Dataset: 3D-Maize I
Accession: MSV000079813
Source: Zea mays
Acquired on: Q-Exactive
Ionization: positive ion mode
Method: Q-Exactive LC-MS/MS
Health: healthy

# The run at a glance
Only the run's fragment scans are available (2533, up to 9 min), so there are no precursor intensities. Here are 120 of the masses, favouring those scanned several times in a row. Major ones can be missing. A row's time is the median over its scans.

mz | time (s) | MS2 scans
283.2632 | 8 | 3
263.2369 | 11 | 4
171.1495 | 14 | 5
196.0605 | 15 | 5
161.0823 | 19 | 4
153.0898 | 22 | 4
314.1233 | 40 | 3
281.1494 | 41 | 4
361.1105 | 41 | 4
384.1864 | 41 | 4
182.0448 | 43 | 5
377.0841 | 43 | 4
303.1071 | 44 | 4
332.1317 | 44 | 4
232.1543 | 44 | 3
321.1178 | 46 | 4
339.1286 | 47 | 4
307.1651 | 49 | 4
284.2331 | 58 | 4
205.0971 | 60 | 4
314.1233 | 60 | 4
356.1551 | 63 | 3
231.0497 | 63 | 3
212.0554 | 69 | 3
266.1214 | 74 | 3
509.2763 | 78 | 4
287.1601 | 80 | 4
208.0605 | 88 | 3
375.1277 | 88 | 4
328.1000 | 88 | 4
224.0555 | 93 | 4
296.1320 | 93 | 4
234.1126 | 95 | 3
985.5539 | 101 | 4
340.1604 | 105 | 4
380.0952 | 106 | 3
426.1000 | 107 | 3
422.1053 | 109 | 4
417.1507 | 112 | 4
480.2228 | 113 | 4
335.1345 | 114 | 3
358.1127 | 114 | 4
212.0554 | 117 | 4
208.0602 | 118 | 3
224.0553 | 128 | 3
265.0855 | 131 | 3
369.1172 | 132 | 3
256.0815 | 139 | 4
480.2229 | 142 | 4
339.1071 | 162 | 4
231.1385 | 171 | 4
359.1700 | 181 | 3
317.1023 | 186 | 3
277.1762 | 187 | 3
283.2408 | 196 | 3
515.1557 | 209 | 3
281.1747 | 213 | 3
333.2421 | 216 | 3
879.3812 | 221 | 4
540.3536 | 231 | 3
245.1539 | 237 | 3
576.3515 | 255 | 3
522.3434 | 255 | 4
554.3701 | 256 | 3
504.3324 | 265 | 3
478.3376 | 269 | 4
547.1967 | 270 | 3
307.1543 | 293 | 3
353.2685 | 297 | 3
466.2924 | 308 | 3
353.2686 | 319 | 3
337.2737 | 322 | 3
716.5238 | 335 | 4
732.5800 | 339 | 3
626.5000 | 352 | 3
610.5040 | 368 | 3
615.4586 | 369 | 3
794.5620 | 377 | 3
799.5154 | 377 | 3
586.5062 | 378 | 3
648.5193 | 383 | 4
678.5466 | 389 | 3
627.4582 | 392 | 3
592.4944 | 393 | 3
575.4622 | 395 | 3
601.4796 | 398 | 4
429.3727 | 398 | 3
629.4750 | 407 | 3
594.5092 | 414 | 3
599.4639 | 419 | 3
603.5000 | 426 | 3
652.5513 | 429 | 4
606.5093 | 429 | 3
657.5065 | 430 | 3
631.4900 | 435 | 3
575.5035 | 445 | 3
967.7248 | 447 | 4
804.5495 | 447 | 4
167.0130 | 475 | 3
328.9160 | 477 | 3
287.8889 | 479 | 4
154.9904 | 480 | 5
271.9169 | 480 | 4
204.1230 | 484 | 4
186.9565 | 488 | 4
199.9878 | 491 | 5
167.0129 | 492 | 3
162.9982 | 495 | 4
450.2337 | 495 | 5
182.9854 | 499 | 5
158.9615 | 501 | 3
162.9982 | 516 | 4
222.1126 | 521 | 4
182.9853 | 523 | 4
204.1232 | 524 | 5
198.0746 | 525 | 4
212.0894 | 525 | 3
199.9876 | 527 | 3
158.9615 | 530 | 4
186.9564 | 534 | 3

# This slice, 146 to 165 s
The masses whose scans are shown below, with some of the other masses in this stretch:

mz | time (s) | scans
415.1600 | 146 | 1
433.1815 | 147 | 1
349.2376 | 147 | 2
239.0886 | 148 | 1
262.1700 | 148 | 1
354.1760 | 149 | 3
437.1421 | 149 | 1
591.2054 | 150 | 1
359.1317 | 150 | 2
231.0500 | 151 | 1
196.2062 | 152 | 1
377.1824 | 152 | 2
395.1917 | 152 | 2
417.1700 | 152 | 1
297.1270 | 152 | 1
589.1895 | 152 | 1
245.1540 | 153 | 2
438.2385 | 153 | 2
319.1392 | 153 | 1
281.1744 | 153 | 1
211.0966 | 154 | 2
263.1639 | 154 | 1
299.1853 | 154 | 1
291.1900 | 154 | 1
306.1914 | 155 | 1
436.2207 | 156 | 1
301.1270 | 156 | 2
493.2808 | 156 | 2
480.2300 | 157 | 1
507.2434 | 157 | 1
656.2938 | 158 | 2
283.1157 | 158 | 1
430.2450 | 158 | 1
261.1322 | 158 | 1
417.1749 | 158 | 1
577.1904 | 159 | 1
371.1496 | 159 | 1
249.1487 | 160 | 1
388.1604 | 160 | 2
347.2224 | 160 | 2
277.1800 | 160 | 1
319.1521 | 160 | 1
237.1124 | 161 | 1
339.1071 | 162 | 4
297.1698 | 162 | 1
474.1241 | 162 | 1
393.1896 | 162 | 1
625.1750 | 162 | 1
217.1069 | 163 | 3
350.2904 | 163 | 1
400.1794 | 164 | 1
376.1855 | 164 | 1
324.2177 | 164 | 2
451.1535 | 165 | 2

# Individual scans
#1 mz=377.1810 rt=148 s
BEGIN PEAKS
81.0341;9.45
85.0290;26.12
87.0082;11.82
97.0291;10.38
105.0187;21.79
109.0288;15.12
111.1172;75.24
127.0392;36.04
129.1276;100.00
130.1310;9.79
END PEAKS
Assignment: Ion formula C17H29O9+; adduct and structure open. Another ion of the same compound would help confirm this.
Peaks: 81.0341 = C5H5O+ | 85.0290 = C4H5O2+ | 87.0082 = C3H3O3+ | 97.0291 = C5H5O2+ | 105.0187 = C3H5O4+ | 109.0288 = C6H5O2+ | 111.1172 = C8H15+ | 127.0392 = C6H7O3+ | 129.1276 = C8H17O+

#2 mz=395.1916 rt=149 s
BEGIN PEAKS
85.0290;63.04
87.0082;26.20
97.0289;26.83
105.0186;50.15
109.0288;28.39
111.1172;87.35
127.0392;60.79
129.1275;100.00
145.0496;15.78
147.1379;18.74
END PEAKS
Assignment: Likely formula C17H30O10 ([M+H]+, ion C17H31O10+). Class: Fatty Acyls.
Peaks: 85.0290 = C4H5O2+ | 87.0082 = C3H3O3+ | 97.0289 = C5H5O2+ | 105.0186 = C3H5O4+ | 109.0288 = C6H5O2+ | 111.1172 = C8H15+ | 127.0392 = C6H7O3+ | 129.1275 = C8H17O+ | 145.0496 = C6H9O4+ | 147.1379 = C8H19O2+

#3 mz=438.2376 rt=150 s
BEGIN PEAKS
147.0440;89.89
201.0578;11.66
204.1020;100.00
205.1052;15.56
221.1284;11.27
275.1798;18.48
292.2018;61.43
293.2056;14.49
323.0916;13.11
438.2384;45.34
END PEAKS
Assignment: Level 3: C25H31N3O4 | [M+H]+ | Dicoumaroyl Spermidine or isomer | c1cc(C=CC(=O)NCCCCNCCCNC(=O)C=Cc2ccc(O)cc2)ccc1O. Compound class: Benzene and substituted derivatives.
Peaks: 147.0440 = C9H7O2+ | 204.1020 = C12H14NO2+ | 221.1284 = C12H17N2O2+ | 275.1798 = C21H23+ (loss of C4H9N3O4) | 292.2018 = C16H26N3O2+ (loss of C9H6O2) | 438.2384 = C25H32N3O4+ precursor

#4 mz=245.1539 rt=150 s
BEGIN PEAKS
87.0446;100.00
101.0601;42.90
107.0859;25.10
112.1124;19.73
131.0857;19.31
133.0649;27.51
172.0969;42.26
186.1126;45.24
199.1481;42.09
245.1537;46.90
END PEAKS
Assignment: Ion formula C16H21O2+; adduct and structure open.
Peaks: 87.0446 = C4H7O2+ (loss of C12H14) | 101.0601 = C5H9O2+ (loss of C11H12) | 107.0859 = C8H11+ (loss of C8H10O2) | 131.0857 = C10H11+ (loss of C6H10O2) | 133.0649 = C9H9O+ (loss of C7H12O) | 199.1481 = C15H19+ (loss of CH2O2) | 245.1537 = C16H21O2+ precursor

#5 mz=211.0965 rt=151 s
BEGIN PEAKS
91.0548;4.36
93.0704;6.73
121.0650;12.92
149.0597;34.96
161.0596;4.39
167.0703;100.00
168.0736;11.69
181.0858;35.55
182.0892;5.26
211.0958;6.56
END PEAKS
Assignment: Ion formula C11H15O4+; adduct and structure open. A better scan would help confirm this.
Peaks: 91.0548 = C7H7+ (loss of C4H8O4) | 93.0704 = C7H9+ (loss of C4H6O4) | 121.0650 = C8H9O+ (loss of C3H6O3) | 149.0597 = C9H9O2+ (loss of C2H6O2) | 161.0596 = C10H9O2+ | 167.0703 = C9H11O3+ (loss of C2H4O) | 181.0858 = C10H13O3+ (loss of CH2O) | 211.0958 = C11H15O4+ precursor

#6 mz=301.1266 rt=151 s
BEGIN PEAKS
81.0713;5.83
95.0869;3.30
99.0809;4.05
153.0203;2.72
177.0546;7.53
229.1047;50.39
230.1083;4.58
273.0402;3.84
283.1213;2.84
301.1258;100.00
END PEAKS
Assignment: Likely formula C12H22O7 ([M+Na]+, ion C12H22NaO7+). A better scan would help confirm this.
Peaks: 99.0809 = C6H11O+ | 177.0546 = C10H9O3+ | 229.1047 = C9H18NaO5+ (loss of C3H4O2) | 301.1258 = C12H22NaO7+ precursor

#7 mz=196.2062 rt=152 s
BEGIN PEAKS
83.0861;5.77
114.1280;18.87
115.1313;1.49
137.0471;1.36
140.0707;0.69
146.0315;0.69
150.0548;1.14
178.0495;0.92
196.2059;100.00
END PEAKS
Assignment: [M+H]+ of C13H25N, probably N,N-Dicyclohexylmethylamine, CN(C1CCCCC1)C1CCCCC1. Class: Organonitrogen compounds.
Candidates for C13H25N [M+H]+, with the chance of each: N,N-Dicyclohexylmethylamine, CN(C1CCCCC1)C1CCCCC1, p=0.88 | N-hept-6-enylcyclohexanamine, C=CCCCCCNC1CCCCC1, p=0.05 | none of these, p=0.07
Peaks: 83.0861 = C6H11+ (piece *C1CCCCC1) | 114.1280 = C7H16N+ (piece *N(C)C1CCCCC1) | 196.2059 = C13H26N+ precursor

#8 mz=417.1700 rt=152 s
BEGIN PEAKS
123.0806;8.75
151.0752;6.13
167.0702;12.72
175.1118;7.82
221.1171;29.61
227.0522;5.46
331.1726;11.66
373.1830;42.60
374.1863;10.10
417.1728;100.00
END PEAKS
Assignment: Formula candidates: C14H29N2O12+ 0.09.

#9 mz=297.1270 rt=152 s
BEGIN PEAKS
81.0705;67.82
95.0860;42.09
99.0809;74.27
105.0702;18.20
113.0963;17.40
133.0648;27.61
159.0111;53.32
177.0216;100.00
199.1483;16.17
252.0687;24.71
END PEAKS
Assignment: Tentative composition C14H21N2O3S+. This spectrum alone may not be enough to confirm it.
Candidates for C14H20N2O3S [M+H]+, with the chance of each: H-Met-Phe-OH, CSCCC(N)C(=O)NC(Cc1ccccc1)C(=O)O, p=0.17 | none of these, p=0.83
Peaks: 81.0705 = C6H9+ | 95.0860 = C7H11+ | 99.0809 = C6H11O+ (loss of C8H10N2O2S) | 105.0702 = C8H9+ (loss of C6H12N2O3S) | 113.0963 = C7H13O+ (loss of C7H8N2O2S) | 133.0648 = C9H9O+ (loss of C5H12N2O2S) | 159.0111 = C6H7O3S+ (loss of C8H14N2) | 252.0687 = C12H14NO3S+ (loss of C2H7N)

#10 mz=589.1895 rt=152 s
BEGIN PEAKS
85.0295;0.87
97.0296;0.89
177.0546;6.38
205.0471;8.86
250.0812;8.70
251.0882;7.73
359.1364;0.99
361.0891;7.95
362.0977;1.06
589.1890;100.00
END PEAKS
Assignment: Likely formula C27H34O13 ([M+Na]+, ion C27H34NaO13+).
Candidates for C27H34O13 [M+Na]+, with the chance of each: COc1cc(C=CC(=O)OCC2OC(Oc3c(OC)cc(CC(O)CO)cc3OC)C(O)C(O)C2O)ccc1O (in silico), p=0.14 | none of these, p=0.86
Peaks: 85.0295 = C4H5O2+ | 97.0296 = C5H5O2+ | 177.0546 = C10H9O3+ | 205.0471 = C9H10NaO4+ | 250.0812 = C11H15NaO5+• | 251.0882 = C11H16NaO5+ | 359.1364 = C16H23O9+ | 361.0891 = C16H18NaO8+ | 362.0977 = C16H19NaO8+• | 589.1890 = C27H34NaO13+ precursor

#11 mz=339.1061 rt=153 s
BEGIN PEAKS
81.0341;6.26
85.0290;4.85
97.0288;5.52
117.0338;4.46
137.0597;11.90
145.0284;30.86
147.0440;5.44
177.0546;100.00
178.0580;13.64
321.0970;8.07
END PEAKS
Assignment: Ion formula C16H19O8+; adduct and structure open.
Peaks: 81.0341 = C5H5O+ | 85.0290 = C4H5O2+ | 97.0288 = C5H5O2+ | 117.0338 = C8H5O+ | 137.0597 = C8H9O2+ | 145.0284 = C9H5O2+ (loss of C7H14O6) | 147.0440 = C9H7O2+ (loss of C7H12O6) | 177.0546 = C10H9O3+ (loss of C6H10O5) | 321.0970 = C16H17O7+ (loss of H2O)

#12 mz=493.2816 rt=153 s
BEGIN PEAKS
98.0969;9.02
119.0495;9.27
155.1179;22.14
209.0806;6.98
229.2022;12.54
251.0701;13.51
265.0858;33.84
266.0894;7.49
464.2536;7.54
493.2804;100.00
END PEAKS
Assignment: Likely formula C28H36N4O4 ([M+H]+, ion C28H37N4O4+).
Candidates for C28H36N4O4 [M+H]+, with the chance of each: O=C1C2c3cc(ccc3OC2c2ccc(O)cc2)C2CC(O)=NCCCN1CCCCNCCCN2, p=0.27 | O=C1CC2NCCCNCCCCN(CCCN1)C(=O)C=Cc1ccc(O)c(c1)Oc1ccc2cc1, p=0.15 | O=C1CC2NCCCNCCCCN(CCCN1)C(=O)C1c3c(cccc32)OC1c1ccc(O)cc1, p=0.14 | none of these, p=0.44
Peaks: 98.0969 = C6H12N+ | 119.0495 = C8H7O+ | 155.1179 = C8H15N2O+ | 209.0806 = C11H13O4+ | 229.2022 = C11H25N4O+ | 251.0701 = C16H11O3+ | 265.0858 = C17H13O3+ | 464.2536 = C27H34N3O4+ (loss of CH3N) | 493.2804 = C28H37N4O4+ precursor

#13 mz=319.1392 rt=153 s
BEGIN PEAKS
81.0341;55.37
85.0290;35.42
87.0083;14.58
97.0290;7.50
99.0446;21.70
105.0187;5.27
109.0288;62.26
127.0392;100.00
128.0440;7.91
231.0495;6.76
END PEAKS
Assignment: Ion formula C14H23O8+; adduct and structure open.
Peaks: 81.0341 = C5H5O+ | 85.0290 = C4H5O2+ | 87.0083 = C3H3O3+ | 97.0290 = C5H5O2+ | 99.0446 = C5H7O2+ | 105.0187 = C3H5O4+ | 109.0288 = C6H5O2+ | 127.0392 = C6H7O3+ (loss of C8H16O5) | 231.0495 = C9H11O7+ (loss of C5H12O)

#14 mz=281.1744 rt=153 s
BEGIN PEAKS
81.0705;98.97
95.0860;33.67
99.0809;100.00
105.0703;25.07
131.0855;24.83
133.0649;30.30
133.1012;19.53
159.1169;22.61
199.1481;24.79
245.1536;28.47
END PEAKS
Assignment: Formula C16H24O4, ion [M+H]+. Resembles 12,15-dihydroxy-7-methyl-8-oxabicyclo[11.3.0]hexadeca-2,10-dien-9-one (CC1CCCC=CC2CC(O)CC2C(O)C=CC(=O)O1) but not peak for peak; possibly an isomer. Class: Macrolides and analogues.
Peaks: 81.0705 = C6H9+ | 95.0860 = C7H11+ (loss of C9H14O4) | 99.0809 = C6H11O+ (loss of C10H14O3) | 105.0703 = C8H9+ (loss of C8H16O4) | 131.0855 = C10H11+ (loss of C6H14O4) | 133.0649 = C9H9O+ (loss of C7H16O3) | 133.1012 = C10H13+ (loss of C6H12O4) | 159.1169 = C12H15+ (loss of C4H10O4) | 199.1481 = C15H19+ | 245.1536 = C16H21O2+ (loss of 2 H2O)

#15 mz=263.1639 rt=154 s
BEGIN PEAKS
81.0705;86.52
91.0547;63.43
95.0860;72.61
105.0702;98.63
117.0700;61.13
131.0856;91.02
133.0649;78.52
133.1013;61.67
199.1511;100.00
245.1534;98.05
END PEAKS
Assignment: Precursor loses H2O to 245.1534. Fragments with one fitting formula: 133.1013 C10H13+, 131.0856 C10H11+, 117.0700 C9H9+, 105.0702 C8H9+, 95.0860 C7H11+, 91.0547 C7H7+, 81.0705 C6H9+. Commonly read as 91.0547 (benzyl or tropylium), though other structures fit.

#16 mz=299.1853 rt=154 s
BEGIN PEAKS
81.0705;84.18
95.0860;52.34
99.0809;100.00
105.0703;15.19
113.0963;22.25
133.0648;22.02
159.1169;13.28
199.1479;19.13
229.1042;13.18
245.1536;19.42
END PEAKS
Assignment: Tentative composition C16H27O5+.
Peaks: 81.0705 = C6H9+ | 95.0860 = C7H11+ | 99.0809 = C6H11O+ | 105.0703 = C8H9+ (loss of C8H18O5) | 113.0963 = C7H13O+ (loss of C9H14O4) | 133.0648 = C9H9O+ | 159.1169 = C12H15+ | 199.1479 = C15H19+ | 245.1536 = C16H21O2+ (loss of 3 H2O)

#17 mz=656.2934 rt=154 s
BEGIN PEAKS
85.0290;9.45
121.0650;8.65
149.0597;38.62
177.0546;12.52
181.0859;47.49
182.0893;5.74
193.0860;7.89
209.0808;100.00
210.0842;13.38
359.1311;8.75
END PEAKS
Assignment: Likely formula C31H42O14 ([M+NH4]+, ion C31H46NO14+).
Peaks: 85.0290 = C4H5O2+ | 121.0650 = C8H9O+ | 149.0597 = C9H9O2+ | 177.0546 = C10H9O3+ | 181.0859 = C10H13O3+ | 193.0860 = C11H13O3+ | 209.0808 = C11H13O4+

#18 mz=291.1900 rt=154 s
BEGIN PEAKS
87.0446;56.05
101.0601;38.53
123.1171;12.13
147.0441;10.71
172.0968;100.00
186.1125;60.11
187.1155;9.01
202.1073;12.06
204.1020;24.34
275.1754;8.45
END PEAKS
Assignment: Fragments with one fitting formula: 123.1171 C9H15+, 101.0601 C5H9O2+, 87.0446 C4H7O2+. Formula candidates: C13H27N2O5+ 0.12.

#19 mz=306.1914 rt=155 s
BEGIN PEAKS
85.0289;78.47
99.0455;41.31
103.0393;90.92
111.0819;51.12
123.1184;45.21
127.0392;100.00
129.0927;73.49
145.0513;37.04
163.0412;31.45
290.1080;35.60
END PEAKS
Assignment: Tentative composition C14H28NO6+.

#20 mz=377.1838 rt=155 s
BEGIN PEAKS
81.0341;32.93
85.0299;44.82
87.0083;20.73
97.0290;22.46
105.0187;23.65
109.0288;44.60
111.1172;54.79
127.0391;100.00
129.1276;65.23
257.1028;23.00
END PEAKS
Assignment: Comes out with scan 2, and the two masses fit one molecule, C17H30O10, as [M+H]+ there and [M+H-H2O]+ here. Without that clue: Fragments with one fitting formula: 111.1172 C8H15+, 109.0288 C6H5O2+, 105.0187 C3H5O4+, 97.0290 C5H5O2+, 87.0083 C3H3O3+, 81.0341 C5H5O+.

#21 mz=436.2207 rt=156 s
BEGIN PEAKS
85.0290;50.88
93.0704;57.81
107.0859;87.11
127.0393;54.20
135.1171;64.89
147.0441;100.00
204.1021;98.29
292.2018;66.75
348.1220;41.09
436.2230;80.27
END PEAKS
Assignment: Fragments with one fitting formula: 135.1171 C10H15+, 127.0393 C6H7O3+, 107.0859 C8H11+, 93.0704 C7H9+, 85.0290 C4H5O2+. Formula candidates: C23H31N3NaO4+ 0.11.

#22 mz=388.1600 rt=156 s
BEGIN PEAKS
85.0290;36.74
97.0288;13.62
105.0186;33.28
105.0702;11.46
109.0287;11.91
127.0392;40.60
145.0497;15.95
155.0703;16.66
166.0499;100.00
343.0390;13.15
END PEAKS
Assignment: Ion formula C17H26NO9+; adduct and structure open. Class: Organooxygen compounds. A better scan would help confirm this.
Peaks: 85.0290 = C4H5O2+ | 97.0288 = C5H5O2+ | 105.0186 = C3H5O4+ | 105.0702 = C8H9+ | 109.0287 = C6H5O2+ | 127.0392 = C6H7O3+ | 145.0497 = C6H9O4+ | 155.0703 = C8H11O3+ | 166.0499 = C8H8NO3+

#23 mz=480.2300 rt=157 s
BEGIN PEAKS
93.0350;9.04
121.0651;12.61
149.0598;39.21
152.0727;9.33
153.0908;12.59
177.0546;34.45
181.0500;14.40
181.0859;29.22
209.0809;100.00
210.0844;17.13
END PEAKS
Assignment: Fragments with one fitting formula: 121.0651 C8H9O+.

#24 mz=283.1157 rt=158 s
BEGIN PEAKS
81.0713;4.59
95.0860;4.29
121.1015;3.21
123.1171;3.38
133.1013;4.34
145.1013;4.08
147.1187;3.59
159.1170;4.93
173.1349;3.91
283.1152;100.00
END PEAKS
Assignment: Tentative composition C12H20NaO6+. Another ion of the same compound would help confirm this.

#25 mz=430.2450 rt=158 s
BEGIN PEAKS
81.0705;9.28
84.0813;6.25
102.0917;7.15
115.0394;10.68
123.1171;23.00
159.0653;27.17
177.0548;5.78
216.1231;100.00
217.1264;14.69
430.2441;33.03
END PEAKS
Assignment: [M+H]+ of C21H35NO8, probably COC(=O)CCC(=O)OCCN1C(C)(C)CC(OC(=O)CCC(=O)OC)CC1(C)C. Class: Carboxylic acids and derivatives.
Candidates for C21H35NO8 [M+H]+, with the chance of each: COC(=O)CCC(=O)OCCN1C(C)(C)CC(OC(=O)CCC(=O)OC)CC1(C)C, p=0.78 | none of these, p=0.22
Peaks: 81.0705 = C6H9+ | 84.0813 = C5H10N+ tetrahydropyridinium (piperidine type) | 102.0917 = C5H12NO+ | 115.0394 = C5H7O3+ (piece *C(=O)CCC(=O)OC) | 123.1171 = C9H15+ | 159.0653 = C7H11O4+ (piece *CCOC(=O)CCC(=O)OC) | 177.0548 = C10H9O3+ | 216.1231 = C10H18NO4+ | 430.2441 = C21H36NO8+ precursor

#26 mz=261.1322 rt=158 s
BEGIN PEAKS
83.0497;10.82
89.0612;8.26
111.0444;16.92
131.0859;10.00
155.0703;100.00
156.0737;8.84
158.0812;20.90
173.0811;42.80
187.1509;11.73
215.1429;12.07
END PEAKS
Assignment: Tentative composition C12H21O6+.
Candidates for C12H20O6 [M+H]+, with the chance of each: 1,4,7,10-tetraoxacyclohexadecane-11,16-dione, O=C1CCCCC(=O)OCCOCCOCCO1, p=0.53 | none of these, p=0.47
Peaks: 83.0497 = C5H7O+ (loss of C7H14O5) | 111.0444 = C6H7O2+ (loss of C6H14O4) | 131.0859 = C10H11+ | 155.0703 = C8H11O3+ (loss of C4H10O3) | 173.0811 = C8H13O4+ (loss of C4H8O2)

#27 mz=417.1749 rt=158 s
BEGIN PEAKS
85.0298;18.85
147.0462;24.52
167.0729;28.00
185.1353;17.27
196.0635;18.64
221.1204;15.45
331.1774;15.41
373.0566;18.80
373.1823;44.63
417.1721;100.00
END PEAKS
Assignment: Not annotated.

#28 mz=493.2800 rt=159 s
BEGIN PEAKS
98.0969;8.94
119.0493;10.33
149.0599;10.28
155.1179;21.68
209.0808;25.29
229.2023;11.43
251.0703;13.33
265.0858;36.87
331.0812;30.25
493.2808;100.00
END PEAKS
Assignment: [M+H]+ of C28H36N4O4; a weak lead is O=C1C2c3cc(ccc3OC2c2ccc(O)cc2)C2CC(O)=NCCCN1CCCCNCCCN2 or something close to it.
Candidates for C28H36N4O4 [M+H]+, with the chance of each: O=C1C2c3cc(ccc3OC2c2ccc(O)cc2)C2CC(O)=NCCCN1CCCCNCCCN2, p=0.38 | O=C1CC2NCCCNCCCCN(CCCN1)C(=O)C=Cc1ccc(O)c(c1)Oc1ccc2cc1, p=0.12 | O=C1CC2NCCCNCCCCN(CCCN1)C(=O)C1c3c(cccc32)OC1c1ccc(O)cc1, p=0.06 | none of these, p=0.44
Peaks: 98.0969 = C6H12N+ | 119.0493 = C8H7O+ | 149.0599 = C9H9O2+ | 155.1179 = C8H15N2O+ | 209.0808 = C11H13O4+ | 229.2023 = C11H25N4O+ | 251.0703 = C16H11O3+ | 265.0858 = C17H13O3+ | 493.2808 = C28H37N4O4+ precursor

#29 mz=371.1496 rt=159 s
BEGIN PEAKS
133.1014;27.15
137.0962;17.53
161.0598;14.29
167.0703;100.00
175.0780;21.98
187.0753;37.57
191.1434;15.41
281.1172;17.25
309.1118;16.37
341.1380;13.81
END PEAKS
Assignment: Tentative composition C21H23O6+.
Candidates for C21H24O7 [M+H-H2O]+, with the chance of each: Simulanol, COc1cc(C2Oc3c(OC)cc(C=CCO)cc3C2CO)cc(OC)c1O, p=0.20 | none of these, p=0.80
Peaks: 133.1014 = C10H13+ | 137.0962 = C9H13O+ | 161.0598 = C10H9O2+ | 167.0703 = C9H11O3+ | 187.0753 = C12H11O2+ (loss of C9H12O4) | 191.1434 = C13H19O+ (loss of C8H4O5) | 281.1172 = C18H17O3+ (loss of C3H6O3) | 309.1118 = C19H17O4+ (loss of C2H6O2) | 341.1380 = C20H21O5+ (loss of CH2O)

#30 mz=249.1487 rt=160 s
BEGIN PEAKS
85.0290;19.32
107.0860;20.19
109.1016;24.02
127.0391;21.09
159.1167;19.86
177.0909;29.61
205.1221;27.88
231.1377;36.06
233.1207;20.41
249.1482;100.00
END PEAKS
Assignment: Ion formula C15H21O3+; adduct and structure open.

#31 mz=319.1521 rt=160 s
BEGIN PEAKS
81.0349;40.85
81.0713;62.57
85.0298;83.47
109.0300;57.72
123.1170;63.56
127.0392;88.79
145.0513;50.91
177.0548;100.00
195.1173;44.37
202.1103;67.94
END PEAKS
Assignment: Fragments with one fitting formula: 123.1170 C9H15+.

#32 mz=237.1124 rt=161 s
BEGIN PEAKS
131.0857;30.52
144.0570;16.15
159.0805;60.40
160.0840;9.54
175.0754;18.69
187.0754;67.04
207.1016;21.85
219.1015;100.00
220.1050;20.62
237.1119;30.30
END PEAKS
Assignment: Ion formula C13H17O4+; adduct and structure open.
Peaks: 131.0857 = C10H11+ (loss of C3H6O4) | 144.0570 = C10H8O+• | 159.0805 = C11H11O+ (loss of C2H6O3) | 175.0754 = C11H11O2+ (loss of C2H6O2) | 187.0754 = C12H11O2+ | 207.1016 = C12H15O3+ (loss of CH2O) | 219.1015 = C13H15O3+ (loss of H2O) | 237.1119 = C13H17O4+ precursor

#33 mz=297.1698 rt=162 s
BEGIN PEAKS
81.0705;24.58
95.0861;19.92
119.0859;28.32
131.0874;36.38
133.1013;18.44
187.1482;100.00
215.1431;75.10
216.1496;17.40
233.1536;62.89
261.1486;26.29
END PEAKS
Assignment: Likely formula C16H24O5 ([M+H]+, ion C16H25O5+).
Candidates for C16H24O5 [M+H]+, with the chance of each: C=C1C(O)CC2C(C)(C(=O)O)CCCC2(C)C1CC(=O)O, p=0.07 | Asperolide C, CC1(C(=O)O)CCCC2(C)C3CC(=O)OC3(CO)CCC12, p=0.05 | none of these, p=0.88
Peaks: 81.0705 = C6H9+ | 95.0861 = C7H11+ | 119.0859 = C9H11+ (loss of C7H14O5) | 133.1013 = C10H13+ (loss of C6H12O5) | 187.1482 = C14H19+ (loss of C2H6O5) | 215.1431 = C15H19O+ | 233.1536 = C15H21O2+ (loss of CH2O2 + H2O) | 261.1486 = C16H21O3+ (loss of 2 H2O)

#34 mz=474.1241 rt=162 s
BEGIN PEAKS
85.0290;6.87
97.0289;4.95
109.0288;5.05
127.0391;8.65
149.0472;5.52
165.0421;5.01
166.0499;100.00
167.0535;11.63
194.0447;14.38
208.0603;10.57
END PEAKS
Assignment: Ion formula C19H24NO13+; adduct and structure open. Class: Organooxygen compounds.
Peaks: 85.0290 = C4H5O2+ | 97.0289 = C5H5O2+ | 109.0288 = C6H5O2+ | 127.0391 = C6H7O3+ | 166.0499 = C8H8NO3+ | 194.0447 = C9H8NO4+ | 208.0603 = C10H10NO4+

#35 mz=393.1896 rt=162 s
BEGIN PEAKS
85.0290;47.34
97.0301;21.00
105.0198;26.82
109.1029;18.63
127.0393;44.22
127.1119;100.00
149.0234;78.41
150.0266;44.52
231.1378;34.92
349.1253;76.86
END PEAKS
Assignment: Precursor loses C6H10O5 to 231.1378. Fragments with one fitting formula: 127.0393 C6H7O3+, 85.0290 C4H5O2+.

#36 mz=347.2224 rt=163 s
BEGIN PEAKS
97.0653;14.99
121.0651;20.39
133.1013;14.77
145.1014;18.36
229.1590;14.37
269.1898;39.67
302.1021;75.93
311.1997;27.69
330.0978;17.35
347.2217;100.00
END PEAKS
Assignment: Ion formula C21H31O4+; adduct and structure open. Class: Steroids and steroid derivatives.
Candidates for C21H30O4 [M+H]+, with the chance of each: 21-Deoxycortisol, CC(=O)C1(O)CCC2C3CCC4=CC(=O)CCC4(C)C3C(O)CC21C, p=0.10 | CC(=O)C1CCC2(O)C3C(O)CC4=CC(=O)CCC4(C)C3CCC12C, p=0.06 | 11alpha,15alpha-Dihydroxypregn-4-ene-3,20-dione, CC(=O)C1CC(O)C2C3CCC4=CC(=O)CCC4(C)C3C(O)CC12C, p=0.04 | none of these, p=0.80
Peaks: 97.0653 = C6H9O+ | 121.0651 = C8H9O+ | 133.1013 = C10H13+ | 145.1014 = C11H13+ | 229.1590 = C16H21O+ (loss of C5H10O3) | 269.1898 = C19H25O+ (loss of C2H6O3) | 311.1997 = C21H27O2+ (loss of 2 H2O) | 347.2217 = C21H31O4+ precursor

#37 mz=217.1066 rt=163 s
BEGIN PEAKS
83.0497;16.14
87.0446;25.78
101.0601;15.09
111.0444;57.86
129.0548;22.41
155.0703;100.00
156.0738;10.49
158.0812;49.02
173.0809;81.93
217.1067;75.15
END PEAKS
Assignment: [M+H]+ of C10H16O5; best candidate, uncertain: Lactone G (AA-DEG), O=C1CCCCC(=O)OCCOCCO1. A better scan would help confirm this.
Candidates for C10H16O5 [M+H]+, with the chance of each: Lactone G (AA-DEG), O=C1CCCCC(=O)OCCOCCO1, p=0.58 | none of these, p=0.42
Peaks: 83.0497 = C5H7O+ (loss of C5H10O4) | 87.0446 = C4H7O2+ (loss of C6H10O3) | 101.0601 = C5H9O2+ (loss of C5H8O3) | 111.0444 = C6H7O2+ (loss of C4H10O3) | 129.0548 = C6H9O3+ (loss of C4H8O2) | 155.0703 = C8H11O3+ (loss of C2H6O2) | 173.0809 = C8H13O4+ (loss of C2H4O) | 217.1067 = C10H17O5+ precursor

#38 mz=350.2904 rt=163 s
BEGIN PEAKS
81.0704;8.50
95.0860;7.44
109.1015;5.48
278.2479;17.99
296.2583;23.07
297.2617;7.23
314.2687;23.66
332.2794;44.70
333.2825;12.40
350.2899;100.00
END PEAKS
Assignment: Likely formula C18H39NO5 ([M+H]+, ion C18H40NO5+).
Peaks: 81.0704 = C6H9+ | 95.0860 = C7H11+ | 109.1015 = C8H13+ | 278.2479 = C18H32NO+ | 296.2583 = C18H34NO2+ (loss of 3 H2O) | 314.2687 = C18H36NO3+ (loss of 2 H2O) | 332.2794 = C18H38NO4+ (loss of H2O) | 350.2899 = C18H40NO5+ precursor

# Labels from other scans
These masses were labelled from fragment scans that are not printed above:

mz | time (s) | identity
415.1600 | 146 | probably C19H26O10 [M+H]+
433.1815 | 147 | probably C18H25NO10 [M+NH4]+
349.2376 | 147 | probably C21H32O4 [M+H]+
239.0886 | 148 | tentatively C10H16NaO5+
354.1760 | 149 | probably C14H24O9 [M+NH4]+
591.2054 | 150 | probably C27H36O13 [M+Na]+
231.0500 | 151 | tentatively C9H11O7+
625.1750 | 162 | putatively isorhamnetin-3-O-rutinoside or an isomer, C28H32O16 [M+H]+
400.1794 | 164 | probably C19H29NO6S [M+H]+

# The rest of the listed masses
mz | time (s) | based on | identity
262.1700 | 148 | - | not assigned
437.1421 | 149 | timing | probably [M+Na]+ of the molecule that gives 415.1600 (C19H26O10)
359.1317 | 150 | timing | probably [M+Na]+ of the molecule that gives 354.1760 (C14H24O9)
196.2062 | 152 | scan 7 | likely N,N-Dicyclohexylmethylamine, C13H25N [M+H]+, usually a lab contaminant
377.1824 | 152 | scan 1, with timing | probably [M+H-H2O]+ of the molecule that gives 395.1917 (C17H30O10)
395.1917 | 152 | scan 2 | probably C17H30O10 [M+H]+
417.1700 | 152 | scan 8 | not assigned
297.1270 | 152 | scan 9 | tentatively C14H21N2O3S+
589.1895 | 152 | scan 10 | probably C27H34O13 [M+Na]+
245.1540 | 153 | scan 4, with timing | probably [M+H-2H2O]+ of the molecule that gives 281.1744 (C16H24O4)
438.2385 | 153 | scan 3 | tentatively Dicoumaroyl Spermidine or an isomer, C25H31N3O4 [M+H]+
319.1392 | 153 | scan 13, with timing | probably [M+H-H2O]+ of the molecule that gives 354.1760 (C14H24O9)
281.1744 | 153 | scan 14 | tentatively 12,15-dihydroxy-7-methyl-8-oxabicyclo[11.3.0]hexadeca-2,10-dien-9-one or an isomer, C16H24O4 [M+H]+
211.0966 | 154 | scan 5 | probably C11H15O4+
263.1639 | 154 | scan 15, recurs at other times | not assigned (perhaps background, or a peak's tail)
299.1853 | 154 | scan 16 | tentatively C16H27O5+
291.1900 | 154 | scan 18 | not assigned
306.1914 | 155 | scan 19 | tentatively C14H28NO6+
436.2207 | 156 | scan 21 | not assigned
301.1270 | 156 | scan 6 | probably C12H22O7 [M+Na]+
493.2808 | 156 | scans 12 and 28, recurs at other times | tentatively O=C1C2c3cc(ccc3OC2c2ccc(O)cc2)C2CC(O)=NCCCN1CCCCNCCCN2 or an isomer, C28H36N4O4 [M+H]+ (perhaps background, or a peak's tail)
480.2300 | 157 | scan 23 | not assigned
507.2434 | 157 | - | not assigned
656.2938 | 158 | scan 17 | probably C31H42O14 [M+NH4]+
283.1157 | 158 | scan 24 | tentatively C12H20NaO6+
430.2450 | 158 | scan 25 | likely COC(=O)CCC(=O)OCCN1C(C)(C)CC(OC(=O)CCC(=O)OC)CC1(C)C, C21H35NO8 [M+H]+, usually a lab contaminant
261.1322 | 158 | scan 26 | tentatively C12H21O6+
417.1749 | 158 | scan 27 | not assigned
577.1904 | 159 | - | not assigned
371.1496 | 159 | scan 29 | tentatively C21H23O6+
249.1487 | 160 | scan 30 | probably C15H21O3+
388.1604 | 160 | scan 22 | probably C17H26NO9+
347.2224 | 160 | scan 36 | C21H31O4+
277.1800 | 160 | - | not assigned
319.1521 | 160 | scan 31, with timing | probably [M+Na]+ of the molecule that gives 297.1698 (C16H24O5)
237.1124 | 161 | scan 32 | C13H17O4+
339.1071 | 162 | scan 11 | C16H19O8+
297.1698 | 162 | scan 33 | probably C16H24O5 [M+H]+
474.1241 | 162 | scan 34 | C19H24NO13+
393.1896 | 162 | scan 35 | not assigned
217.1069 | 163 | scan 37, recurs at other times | tentatively Lactone G (AA-DEG), C10H16O5 [M+H]+, usually a lab contaminant (perhaps background, or a peak's tail)
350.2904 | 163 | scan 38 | probably C18H39NO5 [M+H]+
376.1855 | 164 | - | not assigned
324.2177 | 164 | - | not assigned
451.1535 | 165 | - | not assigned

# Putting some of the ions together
- At 146 s, 2 masses probably come from one molecule, C19H26O10: 415.1600 [M+H]+ and 437.1421 [M+Na]+.
- At 149 s, 3 masses probably come from one molecule, C14H24O9: 354.1760 [M+NH4]+, 359.1317 [M+Na]+ and 319.1392 [M+H-H2O]+.
- At 152 s, 2 masses probably come from one molecule, C17H30O10: 395.1917 [M+H]+ and 377.1824 [M+H-H2O]+.
- At 153 s, 2 masses probably come from one molecule, tentatively 12,15-dihydroxy-7-methyl-8-oxabicyclo[11.3.0]hexadeca-2,10-dien-9-one or an isomer (C16H24O4): 281.1744 [M+H]+ and 245.1540 [M+H-2H2O]+.
- At 162 s, 2 masses probably come from one molecule, C16H24O5: 297.1698 [M+H]+ and 319.1521 [M+Na]+.